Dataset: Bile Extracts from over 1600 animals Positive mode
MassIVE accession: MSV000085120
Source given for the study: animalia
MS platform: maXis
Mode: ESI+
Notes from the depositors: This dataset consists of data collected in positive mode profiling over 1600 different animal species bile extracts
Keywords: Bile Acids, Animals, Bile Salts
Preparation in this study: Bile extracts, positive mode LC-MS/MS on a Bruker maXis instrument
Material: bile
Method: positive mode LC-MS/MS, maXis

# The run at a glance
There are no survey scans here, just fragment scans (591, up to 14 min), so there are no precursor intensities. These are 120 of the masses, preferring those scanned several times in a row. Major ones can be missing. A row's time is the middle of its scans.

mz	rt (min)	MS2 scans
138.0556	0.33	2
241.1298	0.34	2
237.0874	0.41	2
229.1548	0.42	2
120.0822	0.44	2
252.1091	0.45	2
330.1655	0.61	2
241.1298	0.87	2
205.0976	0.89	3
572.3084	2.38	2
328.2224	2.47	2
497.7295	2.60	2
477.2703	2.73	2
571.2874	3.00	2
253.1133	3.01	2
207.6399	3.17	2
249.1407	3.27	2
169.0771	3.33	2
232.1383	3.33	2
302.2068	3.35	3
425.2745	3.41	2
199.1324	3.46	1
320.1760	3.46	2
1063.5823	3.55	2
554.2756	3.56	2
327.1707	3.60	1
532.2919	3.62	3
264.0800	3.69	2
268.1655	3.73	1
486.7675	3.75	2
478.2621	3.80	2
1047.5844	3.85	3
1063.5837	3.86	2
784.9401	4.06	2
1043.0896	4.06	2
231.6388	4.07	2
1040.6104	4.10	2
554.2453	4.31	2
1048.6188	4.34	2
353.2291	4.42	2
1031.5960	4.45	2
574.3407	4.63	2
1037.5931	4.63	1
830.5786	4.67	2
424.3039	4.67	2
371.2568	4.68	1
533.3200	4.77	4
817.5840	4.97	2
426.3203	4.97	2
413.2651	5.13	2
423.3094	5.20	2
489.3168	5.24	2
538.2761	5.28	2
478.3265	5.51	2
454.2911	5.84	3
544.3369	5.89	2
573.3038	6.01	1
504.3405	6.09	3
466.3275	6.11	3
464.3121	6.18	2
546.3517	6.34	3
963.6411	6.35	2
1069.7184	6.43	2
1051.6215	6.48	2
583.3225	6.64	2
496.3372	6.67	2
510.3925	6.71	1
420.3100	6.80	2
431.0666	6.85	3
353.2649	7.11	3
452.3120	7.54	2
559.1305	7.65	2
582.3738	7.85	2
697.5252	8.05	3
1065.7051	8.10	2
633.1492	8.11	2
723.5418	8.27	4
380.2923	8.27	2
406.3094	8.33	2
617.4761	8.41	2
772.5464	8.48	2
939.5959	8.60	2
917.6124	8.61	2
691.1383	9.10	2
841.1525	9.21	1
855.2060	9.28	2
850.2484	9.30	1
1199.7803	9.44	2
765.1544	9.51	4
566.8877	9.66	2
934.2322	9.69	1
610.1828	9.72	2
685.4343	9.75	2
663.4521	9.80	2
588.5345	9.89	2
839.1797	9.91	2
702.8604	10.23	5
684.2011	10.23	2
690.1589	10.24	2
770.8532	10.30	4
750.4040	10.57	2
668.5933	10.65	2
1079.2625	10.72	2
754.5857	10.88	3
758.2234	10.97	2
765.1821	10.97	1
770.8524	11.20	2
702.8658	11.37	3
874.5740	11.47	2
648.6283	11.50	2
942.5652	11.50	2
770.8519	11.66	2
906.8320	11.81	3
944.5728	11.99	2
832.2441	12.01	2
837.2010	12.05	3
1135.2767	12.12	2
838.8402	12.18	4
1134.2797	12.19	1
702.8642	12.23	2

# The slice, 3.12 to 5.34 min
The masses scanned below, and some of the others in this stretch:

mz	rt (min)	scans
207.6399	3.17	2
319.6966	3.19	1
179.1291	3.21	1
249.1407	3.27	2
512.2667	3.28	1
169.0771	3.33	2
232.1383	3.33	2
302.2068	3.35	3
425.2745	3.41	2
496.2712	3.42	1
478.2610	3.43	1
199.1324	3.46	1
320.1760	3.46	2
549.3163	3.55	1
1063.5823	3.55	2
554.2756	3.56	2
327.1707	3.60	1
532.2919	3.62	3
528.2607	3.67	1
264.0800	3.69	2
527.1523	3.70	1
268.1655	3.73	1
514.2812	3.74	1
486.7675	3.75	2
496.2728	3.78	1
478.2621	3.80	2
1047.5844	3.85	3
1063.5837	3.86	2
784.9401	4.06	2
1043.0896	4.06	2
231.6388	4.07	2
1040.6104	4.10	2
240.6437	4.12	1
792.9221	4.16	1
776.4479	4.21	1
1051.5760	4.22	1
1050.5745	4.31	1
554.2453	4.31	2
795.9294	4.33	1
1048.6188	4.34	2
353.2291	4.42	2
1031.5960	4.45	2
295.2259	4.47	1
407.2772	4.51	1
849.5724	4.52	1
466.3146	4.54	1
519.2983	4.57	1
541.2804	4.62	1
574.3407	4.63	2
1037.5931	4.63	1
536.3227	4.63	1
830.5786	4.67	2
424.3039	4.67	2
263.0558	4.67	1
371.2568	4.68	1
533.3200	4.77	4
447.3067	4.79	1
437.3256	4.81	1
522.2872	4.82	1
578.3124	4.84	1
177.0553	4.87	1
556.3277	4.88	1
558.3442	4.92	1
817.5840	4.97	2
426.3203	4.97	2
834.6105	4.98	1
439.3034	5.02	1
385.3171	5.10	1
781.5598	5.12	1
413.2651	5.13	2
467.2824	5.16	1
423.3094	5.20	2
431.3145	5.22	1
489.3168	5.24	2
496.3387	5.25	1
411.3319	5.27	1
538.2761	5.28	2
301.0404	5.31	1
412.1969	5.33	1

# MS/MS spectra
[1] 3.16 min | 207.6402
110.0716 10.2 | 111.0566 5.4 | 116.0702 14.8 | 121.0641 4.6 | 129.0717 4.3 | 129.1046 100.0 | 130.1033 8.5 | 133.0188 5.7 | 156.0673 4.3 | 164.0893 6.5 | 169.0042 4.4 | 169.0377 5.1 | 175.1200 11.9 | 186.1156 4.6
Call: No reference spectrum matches. No formula scored well.

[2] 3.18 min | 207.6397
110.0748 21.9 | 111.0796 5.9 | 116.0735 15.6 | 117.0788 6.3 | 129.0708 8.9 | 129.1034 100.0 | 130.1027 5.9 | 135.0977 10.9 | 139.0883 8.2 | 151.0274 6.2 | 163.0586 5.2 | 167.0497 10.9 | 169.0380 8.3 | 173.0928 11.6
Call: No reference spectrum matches. No formula scored well.

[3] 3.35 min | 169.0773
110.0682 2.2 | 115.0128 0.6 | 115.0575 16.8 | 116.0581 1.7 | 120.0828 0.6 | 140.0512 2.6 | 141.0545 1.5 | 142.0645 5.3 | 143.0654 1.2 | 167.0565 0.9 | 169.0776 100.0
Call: Ion formula probably C11H9N2+. This scan alone may not settle the call.

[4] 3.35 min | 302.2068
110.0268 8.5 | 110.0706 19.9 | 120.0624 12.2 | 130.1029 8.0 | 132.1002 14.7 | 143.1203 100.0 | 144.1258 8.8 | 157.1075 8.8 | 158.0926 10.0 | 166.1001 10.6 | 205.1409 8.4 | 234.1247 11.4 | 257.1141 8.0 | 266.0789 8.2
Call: Ion formula probably C14H28N3O4+. This ion alone may not settle the call. Some main peaks are unassigned, so the spectrum may be mixed.

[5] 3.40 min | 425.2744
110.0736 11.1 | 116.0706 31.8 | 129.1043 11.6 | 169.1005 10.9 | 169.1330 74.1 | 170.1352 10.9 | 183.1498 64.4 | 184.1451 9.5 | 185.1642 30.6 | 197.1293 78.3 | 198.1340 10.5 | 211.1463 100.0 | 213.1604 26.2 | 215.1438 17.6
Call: Ion C21H37N4O5+, likely [M+H]+ of C21H36N4O5; structure open.
Possible structures for C21H36N4O5 [M+H]+ (probability): CC(C)CC(N)C(=O)N1CCCC1C(=O)NC(C(=O)N1CCCC1C(=O)O)C(C)C (in silico) 0.14 | CCC(C)C(N)C(=O)N1CCCC1C(=O)NC(C(=O)N1CCCC1C(=O)O)C(C)C (in silico) 0.04 | something else 0.82
Peak formulas, by exact mass: 116.0706 = C5H10NO2+ | 169.1005 = C13H13+ | 169.1330 = C9H17N2O+ | 183.1498 = C10H19N2O+ | 184.1451 = C9H18N3O+ | 185.1642 = C10H21N2O+ | 197.1293 = C10H17N2O2+ | 211.1463 = C11H19N2O2+ | 213.1604 = C11H21N2O2+ | 215.1438 = C15H19O+

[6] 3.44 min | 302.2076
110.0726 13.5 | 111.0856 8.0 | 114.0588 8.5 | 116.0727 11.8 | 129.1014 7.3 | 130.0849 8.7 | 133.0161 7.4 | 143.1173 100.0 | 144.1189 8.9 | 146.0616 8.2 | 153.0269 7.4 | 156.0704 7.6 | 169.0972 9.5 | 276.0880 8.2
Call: Ion formula probably C14H28N3O4+.
Possible structures for C14H27N3O4 [M+H]+ (probability): Gly-Ile-Ile, CCC(C)C(NC(=O)C(NC(=O)CN)C(C)CC)C(=O)O 0.14 | Gly-Leu-Ile, CCC(C)C(NC(=O)C(CC(C)C)NC(=O)CN)C(=O)O 0.06 | Gly-Ile-Leu, CCC(C)C(NC(=O)CN)C(=O)NC(CC(C)C)C(=O)O 0.05 | Gly-Leu-Leu, CC(C)CC(NC(=O)C(CC(C)C)NC(=O)CN)C(=O)O 0.04 | something else 0.71
Peak formulas, by exact mass: 110.0726 = C5H8N3+ (loss of C9H20O4) | 129.1014 = C6H13N2O+ (loss of C8H15NO3) | 143.1173 = C7H15N2O+ (loss of C7H13NO3) | 146.0616 = C9H8NO+ | 169.0972 = C8H13N2O2+ (loss of C6H15NO2)

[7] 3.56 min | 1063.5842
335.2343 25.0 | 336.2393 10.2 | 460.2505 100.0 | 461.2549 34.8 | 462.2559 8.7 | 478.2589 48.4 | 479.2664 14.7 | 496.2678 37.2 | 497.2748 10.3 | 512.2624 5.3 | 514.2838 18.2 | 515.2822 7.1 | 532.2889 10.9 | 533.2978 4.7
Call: Ion C52H91N2O16S2+, likely [2M+H]+ of C26H45NO8S; structure open. Class: Steroids and steroid derivatives. This ion alone may not settle the call.

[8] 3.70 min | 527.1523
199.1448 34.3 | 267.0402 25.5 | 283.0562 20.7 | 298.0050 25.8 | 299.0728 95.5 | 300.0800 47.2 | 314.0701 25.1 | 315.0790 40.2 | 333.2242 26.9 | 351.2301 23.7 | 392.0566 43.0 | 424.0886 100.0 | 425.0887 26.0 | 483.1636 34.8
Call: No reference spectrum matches. No formula scored well. Mass differences fit CO2 to 483.1636.

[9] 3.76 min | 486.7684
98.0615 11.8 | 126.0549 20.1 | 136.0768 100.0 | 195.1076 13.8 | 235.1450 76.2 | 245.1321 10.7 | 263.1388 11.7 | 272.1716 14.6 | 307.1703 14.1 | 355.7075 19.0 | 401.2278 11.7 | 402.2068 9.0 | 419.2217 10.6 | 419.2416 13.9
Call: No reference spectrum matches. No formula scored well. Small ions: 98.0615 C5H8NO+.

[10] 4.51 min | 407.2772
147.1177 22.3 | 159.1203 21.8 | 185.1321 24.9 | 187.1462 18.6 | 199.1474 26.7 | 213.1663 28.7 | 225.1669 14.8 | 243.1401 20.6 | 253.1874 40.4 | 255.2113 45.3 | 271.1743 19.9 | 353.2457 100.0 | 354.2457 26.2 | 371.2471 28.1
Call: The ion is C24H39O5+. Class: Steroids and steroid derivatives.
Peak formulas, by exact mass: 147.1177 = C11H15+ | 185.1321 = C14H17+ | 199.1474 = C15H19+ | 213.1663 = C16H21+ (loss of C8H18O5) | 255.2113 = C19H27+ (loss of C5H12O5) | 353.2457 = C24H33O2+ (loss of 3 H2O)

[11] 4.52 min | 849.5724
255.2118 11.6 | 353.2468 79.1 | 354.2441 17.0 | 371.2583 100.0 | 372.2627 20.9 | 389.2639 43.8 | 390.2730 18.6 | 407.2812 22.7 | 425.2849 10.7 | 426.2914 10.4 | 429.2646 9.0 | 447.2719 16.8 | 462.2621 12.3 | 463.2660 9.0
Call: The ion is C48H81O12+. Class: Steroids and steroid derivatives.
Peak formulas, by exact mass: 255.2118 = C19H27+ | 353.2468 = C24H33O2+ | 371.2583 = C24H35O3+ | 407.2812 = C24H39O5+ | 425.2849 = C31H37O+ | 429.2646 = C26H37O5+ | 463.2660 = C33H35O2+

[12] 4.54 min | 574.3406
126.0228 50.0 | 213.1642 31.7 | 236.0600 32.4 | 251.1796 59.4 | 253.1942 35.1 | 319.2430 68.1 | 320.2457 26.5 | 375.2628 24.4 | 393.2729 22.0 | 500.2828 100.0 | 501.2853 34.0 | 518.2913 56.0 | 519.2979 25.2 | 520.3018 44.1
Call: The ion is C29H52NO8S+. Class: Steroids and steroid derivatives.
Peak formulas, by exact mass: 126.0228 = C2H8NO3S+ | 213.1642 = C16H21+ | 236.0600 = C8H14NO5S+ | 251.1796 = C19H23+ | 253.1942 = C19H25+ | 519.2979 = C26H47O8S+ (loss of C3H5N)

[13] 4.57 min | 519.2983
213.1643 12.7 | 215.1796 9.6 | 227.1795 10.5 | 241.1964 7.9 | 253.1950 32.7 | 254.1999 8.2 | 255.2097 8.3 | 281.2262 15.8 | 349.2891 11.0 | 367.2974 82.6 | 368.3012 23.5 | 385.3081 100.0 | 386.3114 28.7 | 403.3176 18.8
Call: The ion is C26H47O8S+. Some main peaks are unassigned, so the spectrum may be mixed.

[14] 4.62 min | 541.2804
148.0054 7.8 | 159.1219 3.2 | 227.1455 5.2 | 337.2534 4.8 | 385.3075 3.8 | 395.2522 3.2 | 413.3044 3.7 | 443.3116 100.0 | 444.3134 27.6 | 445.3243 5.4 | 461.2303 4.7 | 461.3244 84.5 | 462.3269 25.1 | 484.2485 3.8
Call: C26H46O8S, [M+Na]+: CC(CCC(CCO)OS(=O)(=O)O)C1CCC2C3C(O)CC4CC(O)CCC4(C)C3CC(O)C12C or an isomer (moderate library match).
Peak formulas, by exact mass: 159.1219 = C9H19S+ | 443.3116 = C26H44NaO4+ (loss of H2O4S) | 461.3244 = C26H46NaO5+ (loss of SO3)

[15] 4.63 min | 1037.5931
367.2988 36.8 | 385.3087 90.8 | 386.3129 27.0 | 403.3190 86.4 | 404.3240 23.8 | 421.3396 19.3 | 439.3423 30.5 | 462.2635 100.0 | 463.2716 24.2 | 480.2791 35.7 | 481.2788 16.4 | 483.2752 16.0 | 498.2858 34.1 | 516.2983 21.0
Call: Likely CC(CCC(CCO)OS(=O)(=O)O)C1CCC2C3C(O)CC4CC(O)CCC4(C)C3CC(O)C12C or a close isomer (C26H46O8S, [2M+H]+). Class: Steroids and steroid derivatives. This ion alone may not settle the call.
Peak formulas, by exact mass: 367.2988 = C26H39O+ | 385.3087 = C26H41O2+ | 403.3190 = C26H43O3+ | 421.3396 = C23H49O4S+

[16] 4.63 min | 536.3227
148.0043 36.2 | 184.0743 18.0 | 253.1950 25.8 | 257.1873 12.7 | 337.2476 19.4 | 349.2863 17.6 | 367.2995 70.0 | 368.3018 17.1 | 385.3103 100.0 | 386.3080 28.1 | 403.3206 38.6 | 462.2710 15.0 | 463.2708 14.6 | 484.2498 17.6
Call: Comes out with scan 15, and the two masses fit one molecule, C26H46O8S, as [2M+H]+ there and [M+NH4]+ here. So this ion is probably C26H50NO8S+.

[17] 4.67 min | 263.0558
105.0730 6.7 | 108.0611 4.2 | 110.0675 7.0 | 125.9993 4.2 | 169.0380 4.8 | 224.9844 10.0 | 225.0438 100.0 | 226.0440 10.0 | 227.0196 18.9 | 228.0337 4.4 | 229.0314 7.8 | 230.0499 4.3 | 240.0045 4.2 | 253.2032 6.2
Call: Reads as siloxane background ion.

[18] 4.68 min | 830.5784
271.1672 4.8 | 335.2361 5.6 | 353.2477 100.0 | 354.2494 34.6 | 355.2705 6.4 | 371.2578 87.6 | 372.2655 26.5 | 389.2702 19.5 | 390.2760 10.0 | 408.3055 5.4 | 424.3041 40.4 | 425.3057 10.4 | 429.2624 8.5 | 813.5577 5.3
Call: Ion formula probably C48H80NO10+. This ion alone may not settle the call.
Peak formulas, by exact mass: 335.2361 = C24H31O+ | 353.2477 = C24H33O2+ | 371.2578 = C24H35O3+ | 389.2702 = C24H37O4+ | 813.5577 = C48H77O10+ (loss of NH3)

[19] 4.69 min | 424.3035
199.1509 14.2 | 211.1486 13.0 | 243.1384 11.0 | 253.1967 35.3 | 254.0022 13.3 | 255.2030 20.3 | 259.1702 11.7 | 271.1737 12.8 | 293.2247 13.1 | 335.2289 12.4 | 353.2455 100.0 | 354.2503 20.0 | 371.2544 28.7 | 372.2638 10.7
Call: Ion C24H42NO5+, likely [M+NH4]+ of C24H38O5; structure open.

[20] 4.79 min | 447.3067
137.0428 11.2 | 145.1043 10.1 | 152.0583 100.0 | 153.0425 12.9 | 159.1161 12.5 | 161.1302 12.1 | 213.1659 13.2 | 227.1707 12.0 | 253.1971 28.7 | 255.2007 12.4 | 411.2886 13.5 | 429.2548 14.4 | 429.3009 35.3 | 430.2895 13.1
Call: Ion formula probably C27H43O5+. This scan alone may not settle the call. Some main peaks are unassigned, so the spectrum may be mixed.

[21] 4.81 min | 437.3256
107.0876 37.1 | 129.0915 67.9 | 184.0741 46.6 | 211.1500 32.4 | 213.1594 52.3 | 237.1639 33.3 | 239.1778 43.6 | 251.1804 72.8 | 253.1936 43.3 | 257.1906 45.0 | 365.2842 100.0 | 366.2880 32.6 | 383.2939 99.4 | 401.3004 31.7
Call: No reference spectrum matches. No formula scored well. Mass differences fit 3 H2O to 383.2939.

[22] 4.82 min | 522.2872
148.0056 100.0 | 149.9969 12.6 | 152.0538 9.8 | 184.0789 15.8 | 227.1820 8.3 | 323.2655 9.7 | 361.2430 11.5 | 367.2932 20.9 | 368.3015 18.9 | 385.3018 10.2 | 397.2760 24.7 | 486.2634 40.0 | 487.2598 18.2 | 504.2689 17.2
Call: Ion C26H45NNaO6S+, likely [M+Na]+ of C26H45NO6S; structure open. Class: Steroids and steroid derivatives.
Peak formulas, by exact mass: 152.0538 = C8H10NS+ | 361.2430 = C19H37O4S+ (loss of C7H8NNaO2) | 368.3015 = C22H42NOS+ (loss of C4H3NaO5)

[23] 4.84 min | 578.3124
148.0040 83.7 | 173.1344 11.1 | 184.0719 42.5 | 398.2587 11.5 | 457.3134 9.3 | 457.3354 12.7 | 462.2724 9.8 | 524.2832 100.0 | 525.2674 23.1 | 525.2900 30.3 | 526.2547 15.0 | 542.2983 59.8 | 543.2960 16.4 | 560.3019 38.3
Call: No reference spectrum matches. Ranked ion formulas (unconfirmed): C27H49NO10P+ 0.12. Mass differences fit H2O to 560.3019, 3 H2O to 524.2832.

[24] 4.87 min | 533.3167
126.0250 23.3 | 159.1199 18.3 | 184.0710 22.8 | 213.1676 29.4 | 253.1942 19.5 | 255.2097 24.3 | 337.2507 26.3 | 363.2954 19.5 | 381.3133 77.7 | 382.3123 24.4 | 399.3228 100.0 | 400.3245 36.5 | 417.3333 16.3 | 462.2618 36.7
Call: The ion is C27H49O8S+. Some main peaks are unassigned, so the spectrum may be mixed.

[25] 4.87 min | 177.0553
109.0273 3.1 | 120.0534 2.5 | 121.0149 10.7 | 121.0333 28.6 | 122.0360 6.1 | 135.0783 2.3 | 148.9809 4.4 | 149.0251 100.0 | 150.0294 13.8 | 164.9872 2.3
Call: [M+H-H2O]+ of C10H10O4; best candidate, uncertain: Monoethyl phthalate, CCOC(=O)c1ccccc1C(=O)O. This scan alone may not settle the call.
Possible structures for C10H10O4 [M+H-H2O]+ (probability): Monoethyl phthalate, CCOC(=O)c1ccccc1C(=O)O 0.53 | something else 0.47
Peak formulas, by exact mass: 149.0251 = C8H5O3+ (loss of C2H4)

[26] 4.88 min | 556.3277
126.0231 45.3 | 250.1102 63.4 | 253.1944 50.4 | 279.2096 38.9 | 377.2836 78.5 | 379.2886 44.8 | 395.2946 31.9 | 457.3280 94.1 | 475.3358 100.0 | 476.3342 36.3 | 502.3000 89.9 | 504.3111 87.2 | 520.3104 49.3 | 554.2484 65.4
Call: The ion is C29H50NO7S+. Class: Steroids and steroid derivatives. This scan alone may not settle the call.
Peak formulas, by exact mass: 126.0231 = C2H8NO3S+ | 253.1944 = C19H25+ | 279.2096 = C21H27+ | 377.2836 = C27H37O+ | 395.2946 = C27H39O2+ | 502.3000 = C29H44NO4S+ (loss of 3 H2O) | 520.3104 = C29H46NO5S+ (loss of 2 H2O)

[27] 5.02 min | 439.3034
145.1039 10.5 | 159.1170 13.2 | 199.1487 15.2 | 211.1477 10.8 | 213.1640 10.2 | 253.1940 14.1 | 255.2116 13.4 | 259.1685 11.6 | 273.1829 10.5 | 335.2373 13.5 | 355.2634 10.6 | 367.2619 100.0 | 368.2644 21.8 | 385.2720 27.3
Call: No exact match. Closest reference: 3alpha,6beta,7beta,12alpha-Tetrahydroxy-5beta-cholan-24-oic Acid, CC(CCC(=O)O)C1CCC2C3C(O)C(O)C4CC(O)CCC4(C)C3CC(O)C12C ([M+H]+ 425.2898), shifted by +14.0157 (+CH2). Formula C25H42O6, [M+H]+. The formula is firmer than the structure.
Peak formulas, by exact mass: 159.1170 = C12H15+ | 199.1487 = C15H19+ | 211.1477 = C16H19+ | 213.1640 = C16H21+ | 335.2373 = C24H31O+ | 355.2634 = C24H35O2+ | 367.2619 = C25H35O2+ | 385.2720 = C25H37O3+ (loss of 3 H2O)

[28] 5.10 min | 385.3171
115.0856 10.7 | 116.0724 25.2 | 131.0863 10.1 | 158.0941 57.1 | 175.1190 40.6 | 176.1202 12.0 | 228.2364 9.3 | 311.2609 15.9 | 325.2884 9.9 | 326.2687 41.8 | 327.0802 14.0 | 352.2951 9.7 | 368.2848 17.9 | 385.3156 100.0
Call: [M+H]+ of C20H40N4O3; a weak lead is C14:0 N-Acyl Arginine, CCCCCCCCCCCCCC(=O)NC(CCCN=C(N)N)C(=O)O or something close to it. Class: Carboxylic acids and derivatives.
Peak formulas, by exact mass: 115.0856 = C5H11N2O+ | 116.0724 = C5H10NO2+ | 131.0863 = C10H11+ | 175.1190 = C6H15N4O2+ | 325.2884 = C19H37N2O2+ (loss of CH4N2O) | 326.2687 = C19H36NO3+ (loss of CH5N3) | 385.3156 = C20H41N4O3+ precursor

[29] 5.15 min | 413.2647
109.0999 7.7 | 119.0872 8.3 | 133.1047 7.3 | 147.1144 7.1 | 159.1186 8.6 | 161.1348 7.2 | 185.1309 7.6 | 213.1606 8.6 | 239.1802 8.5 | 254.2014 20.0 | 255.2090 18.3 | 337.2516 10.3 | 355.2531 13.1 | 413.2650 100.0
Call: Ion C24H38NaO4+, likely [M+Na]+ of C24H38O4; structure open. Class: Steroids and steroid derivatives. This scan alone may not settle the call.
Possible structures for C24H38O4 [M+Na]+ (probability): 3alpha,7beta-Dihydroxy-5beta-chol-22-en-24-oic Acid, CC(C=CC(=O)O)C1CCC2C3C(O)CC4CC(O)CCC4(C)C3CCC12C 0.22 | Apocholic acid, CC(CCC(=O)O)C1CCC2=C3CCC4CC(O)CCC4(C)C3CC(O)C21C 0.04 | 3beta,6beta-Dihydroxychol-4-en-24-oic Acid, CC(CCC(=O)O)C1CCC2C3CC(O)C4=CC(O)CCC4(C)C3CCC12C 0.04 | something else 0.70
Peak formulas, by exact mass: 119.0872 = C9H11+ | 159.1186 = C12H15+ | 239.1802 = C18H23+ | 413.2650 = C24H38NaO4+ precursor

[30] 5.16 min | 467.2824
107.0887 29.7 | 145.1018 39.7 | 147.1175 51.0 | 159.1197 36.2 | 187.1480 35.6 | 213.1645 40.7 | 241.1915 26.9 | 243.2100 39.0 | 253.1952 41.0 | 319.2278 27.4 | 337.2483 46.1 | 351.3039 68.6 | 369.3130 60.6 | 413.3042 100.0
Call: Ion formula probably C26H43O5S+. This scan alone may not settle the call.
Peak formulas, by exact mass: 145.1018 = C11H13+ | 147.1175 = C11H15+ | 159.1197 = C9H19S+ | 187.1480 = C14H19+ | 213.1645 = C16H21+ | 243.2100 = C18H27+ | 253.1952 = C19H25+ | 319.2278 = C20H31O3+ (loss of C6H12O2S) | 369.3130 = C26H41O+ (loss of H2O4S)

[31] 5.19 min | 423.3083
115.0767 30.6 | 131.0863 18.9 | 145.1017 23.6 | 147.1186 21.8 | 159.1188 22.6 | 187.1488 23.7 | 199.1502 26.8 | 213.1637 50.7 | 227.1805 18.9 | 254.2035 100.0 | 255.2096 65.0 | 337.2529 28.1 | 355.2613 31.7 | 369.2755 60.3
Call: Ion C25H43O5+, likely [M+H]+ of C25H42O5; structure open. Class: Steroids and steroid derivatives.
Possible structures for C25H42O5 [M+H]+ (probability): COC(=O)CCC(C)C1C(O)CC2C3C(O)CC4CC(O)CCC4(C)C3CCC21C (in silico) 0.13 | COC(=O)CCC(C)C1(O)CCC2C3CC(O)C4CC(O)CCC4(C)C3CCC21C 0.03 | COC(=O)CCC(C)C1(O)CCC2C3C(O)CC4CC(O)CCC4(C)C3CCC21C 0.03 | something else 0.81
Peak formulas, by exact mass: 115.0767 = C6H11O2+ | 131.0863 = C10H11+ | 145.1017 = C11H13+ | 147.1186 = C11H15+ | 159.1188 = C12H15+ | 187.1488 = C14H19+ | 199.1502 = C15H19+ | 213.1637 = C16H21+ | 227.1805 = C17H23+ | 337.2529 = C24H33O+ | 355.2613 = C24H35O2+

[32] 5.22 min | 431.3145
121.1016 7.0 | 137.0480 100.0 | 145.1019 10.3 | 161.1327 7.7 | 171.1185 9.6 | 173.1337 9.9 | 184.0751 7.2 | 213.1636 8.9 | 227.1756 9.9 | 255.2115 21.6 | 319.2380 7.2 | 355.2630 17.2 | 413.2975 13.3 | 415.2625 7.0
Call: The ion is C27H43O4+. This scan alone may not settle the call. Some main peaks are unassigned, so the spectrum may be mixed.

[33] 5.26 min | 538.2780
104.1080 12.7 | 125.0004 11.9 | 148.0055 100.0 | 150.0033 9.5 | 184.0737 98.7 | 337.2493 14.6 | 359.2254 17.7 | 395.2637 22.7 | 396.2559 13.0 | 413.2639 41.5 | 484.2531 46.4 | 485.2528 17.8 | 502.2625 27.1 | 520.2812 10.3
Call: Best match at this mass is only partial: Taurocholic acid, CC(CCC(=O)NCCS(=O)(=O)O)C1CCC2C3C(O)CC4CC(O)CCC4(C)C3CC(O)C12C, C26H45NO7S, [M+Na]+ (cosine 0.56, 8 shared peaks). Ranked ion formulas (unconfirmed): C26H45NNaO7S+ 0.09. Mass differences fit 2 H2O to 502.2625. Small ions: 104.1080 C5H14NO+.

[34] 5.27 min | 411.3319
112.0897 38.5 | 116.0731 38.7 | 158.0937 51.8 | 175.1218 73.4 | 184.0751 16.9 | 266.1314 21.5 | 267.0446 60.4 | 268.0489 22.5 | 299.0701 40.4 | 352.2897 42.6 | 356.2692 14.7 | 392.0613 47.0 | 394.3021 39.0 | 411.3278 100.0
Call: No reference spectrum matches. No formula scored well.

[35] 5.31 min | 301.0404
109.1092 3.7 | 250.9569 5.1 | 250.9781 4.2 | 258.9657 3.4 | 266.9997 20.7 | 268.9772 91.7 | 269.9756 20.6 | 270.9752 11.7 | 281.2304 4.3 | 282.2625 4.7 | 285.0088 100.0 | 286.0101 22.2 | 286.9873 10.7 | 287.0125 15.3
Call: Reads as siloxane background ion.

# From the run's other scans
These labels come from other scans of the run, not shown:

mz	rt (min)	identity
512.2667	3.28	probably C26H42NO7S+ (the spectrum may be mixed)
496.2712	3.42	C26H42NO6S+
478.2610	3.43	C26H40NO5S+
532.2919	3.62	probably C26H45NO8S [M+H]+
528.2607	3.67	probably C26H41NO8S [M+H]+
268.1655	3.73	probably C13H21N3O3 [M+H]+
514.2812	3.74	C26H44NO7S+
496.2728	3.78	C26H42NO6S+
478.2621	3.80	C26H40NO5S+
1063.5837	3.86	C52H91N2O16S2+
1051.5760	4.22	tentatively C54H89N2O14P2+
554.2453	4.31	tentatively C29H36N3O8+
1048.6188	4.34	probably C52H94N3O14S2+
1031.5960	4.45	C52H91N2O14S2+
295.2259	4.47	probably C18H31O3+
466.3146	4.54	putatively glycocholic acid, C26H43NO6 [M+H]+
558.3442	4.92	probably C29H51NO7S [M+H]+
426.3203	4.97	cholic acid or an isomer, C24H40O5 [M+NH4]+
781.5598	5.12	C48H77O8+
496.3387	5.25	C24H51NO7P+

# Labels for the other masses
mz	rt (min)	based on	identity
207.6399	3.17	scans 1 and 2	unknown
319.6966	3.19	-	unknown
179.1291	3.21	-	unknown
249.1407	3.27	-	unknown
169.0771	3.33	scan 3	tentatively C11H9N2+
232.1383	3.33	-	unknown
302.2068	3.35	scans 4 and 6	tentatively C14H28N3O4+ (the spectrum may be mixed)
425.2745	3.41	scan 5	probably C21H36N4O5 [M+H]+
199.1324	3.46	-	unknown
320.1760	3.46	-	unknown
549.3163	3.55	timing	probably [M+NH4]+ of the molecule that gives 532.2919 (C26H45NO8S)
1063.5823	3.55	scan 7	probably C26H45NO8S [2M+H]+
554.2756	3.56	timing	probably [M+Na]+ of the molecule that gives 532.2919 (C26H45NO8S)
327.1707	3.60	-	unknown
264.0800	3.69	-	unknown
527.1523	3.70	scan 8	unknown
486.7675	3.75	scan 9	unknown
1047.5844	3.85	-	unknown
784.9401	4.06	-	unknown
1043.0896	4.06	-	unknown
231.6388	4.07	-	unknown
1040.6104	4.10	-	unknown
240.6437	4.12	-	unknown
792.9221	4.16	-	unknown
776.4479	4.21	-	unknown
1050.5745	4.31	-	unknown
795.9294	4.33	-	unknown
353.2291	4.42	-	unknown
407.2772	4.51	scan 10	C24H39O5+
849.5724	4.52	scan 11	C48H81O12+
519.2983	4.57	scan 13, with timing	probably [M+H]+ of the molecule that gives 1037.5931 (C26H46O8S)
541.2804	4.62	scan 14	tentatively CC(CCC(CCO)OS(=O)(=O)O)C1CCC2C3C(O)CC4CC(O)CCC4(C)C3CC(O)C12C or an isomer, C26H46O8S [M+Na]+
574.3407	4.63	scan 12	C29H52NO8S+
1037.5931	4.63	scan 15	likely CC(CCC(CCO)OS(=O)(=O)O)C1CCC2C3C(O)CC4CC(O)CCC4(C)C3CC(O)C12C or an isomer, C26H46O8S [2M+H]+
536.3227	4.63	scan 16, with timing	probably [M+NH4]+ of the molecule that gives 1037.5931 (C26H46O8S)
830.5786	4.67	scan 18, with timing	probably [2M+NH4]+ of the molecule that gives 424.3039 (C24H38O5)
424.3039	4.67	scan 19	probably C24H38O5 [M+NH4]+
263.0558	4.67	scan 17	probably a siloxane background ion
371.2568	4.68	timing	probably [M+H-2H2O]+ of the molecule that gives 424.3039 (C24H38O5)
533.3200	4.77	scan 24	probably C27H49O8S+ (the spectrum may be mixed)
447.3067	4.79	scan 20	tentatively C27H43O5+ (the spectrum may be mixed)
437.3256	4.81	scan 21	unknown
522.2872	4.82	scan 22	probably C26H45NO6S [M+Na]+
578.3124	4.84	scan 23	unknown
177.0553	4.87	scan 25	tentatively Monoethyl phthalate, C10H10O4 [M+H-H2O]+, usually a lab contaminant
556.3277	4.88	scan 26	probably C29H50NO7S+
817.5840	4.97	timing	probably [2M+H]+ of the molecule that gives 426.3203 (cholic acid or an isomer)
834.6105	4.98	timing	probably [2M+NH4]+ of the molecule that gives 426.3203 (cholic acid or an isomer)
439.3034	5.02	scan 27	probably C25H42O6 [M+H]+
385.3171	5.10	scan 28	tentatively C14:0 N-Acyl Arginine or an isomer, C20H40N4O3 [M+H]+
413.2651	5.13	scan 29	probably C24H38O4 [M+Na]+
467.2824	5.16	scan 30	tentatively C26H43O5S+
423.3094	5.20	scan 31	probably C25H42O5 [M+H]+
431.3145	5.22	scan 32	probably C27H43O4+ (the spectrum may be mixed)
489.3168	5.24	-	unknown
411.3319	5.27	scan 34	unknown
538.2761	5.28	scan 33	unknown
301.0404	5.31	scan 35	probably a siloxane background ion
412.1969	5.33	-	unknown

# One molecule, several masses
- At 3.62 min, 3 masses probably come from one molecule, C26H45NO8S: 532.2919 [M+H]+, 554.2756 [M+Na]+ and 549.3163 [M+NH4]+.
- At 4.63 min, 3 masses probably come from one molecule, likely CC(CCC(CCO)OS(=O)(=O)O)C1CCC2C3C(O)CC4CC(O)CCC4(C)C3CC(O)C12C or an isomer (C26H46O8S): 1037.5931 [2M+H]+, 519.2983 [M+H]+ and 536.3227 [M+NH4]+.
- At 4.67 min, 3 masses probably come from one molecule, C24H38O5: 424.3039 [M+NH4]+, 371.2568 [M+H-2H2O]+ and 830.5786 [2M+NH4]+.
- At 4.97 min, 3 masses probably come from one molecule, cholic acid or an isomer (C24H40O5): 426.3203 [M+NH4]+, 817.5840 [2M+H]+ and 834.6105 [2M+NH4]+.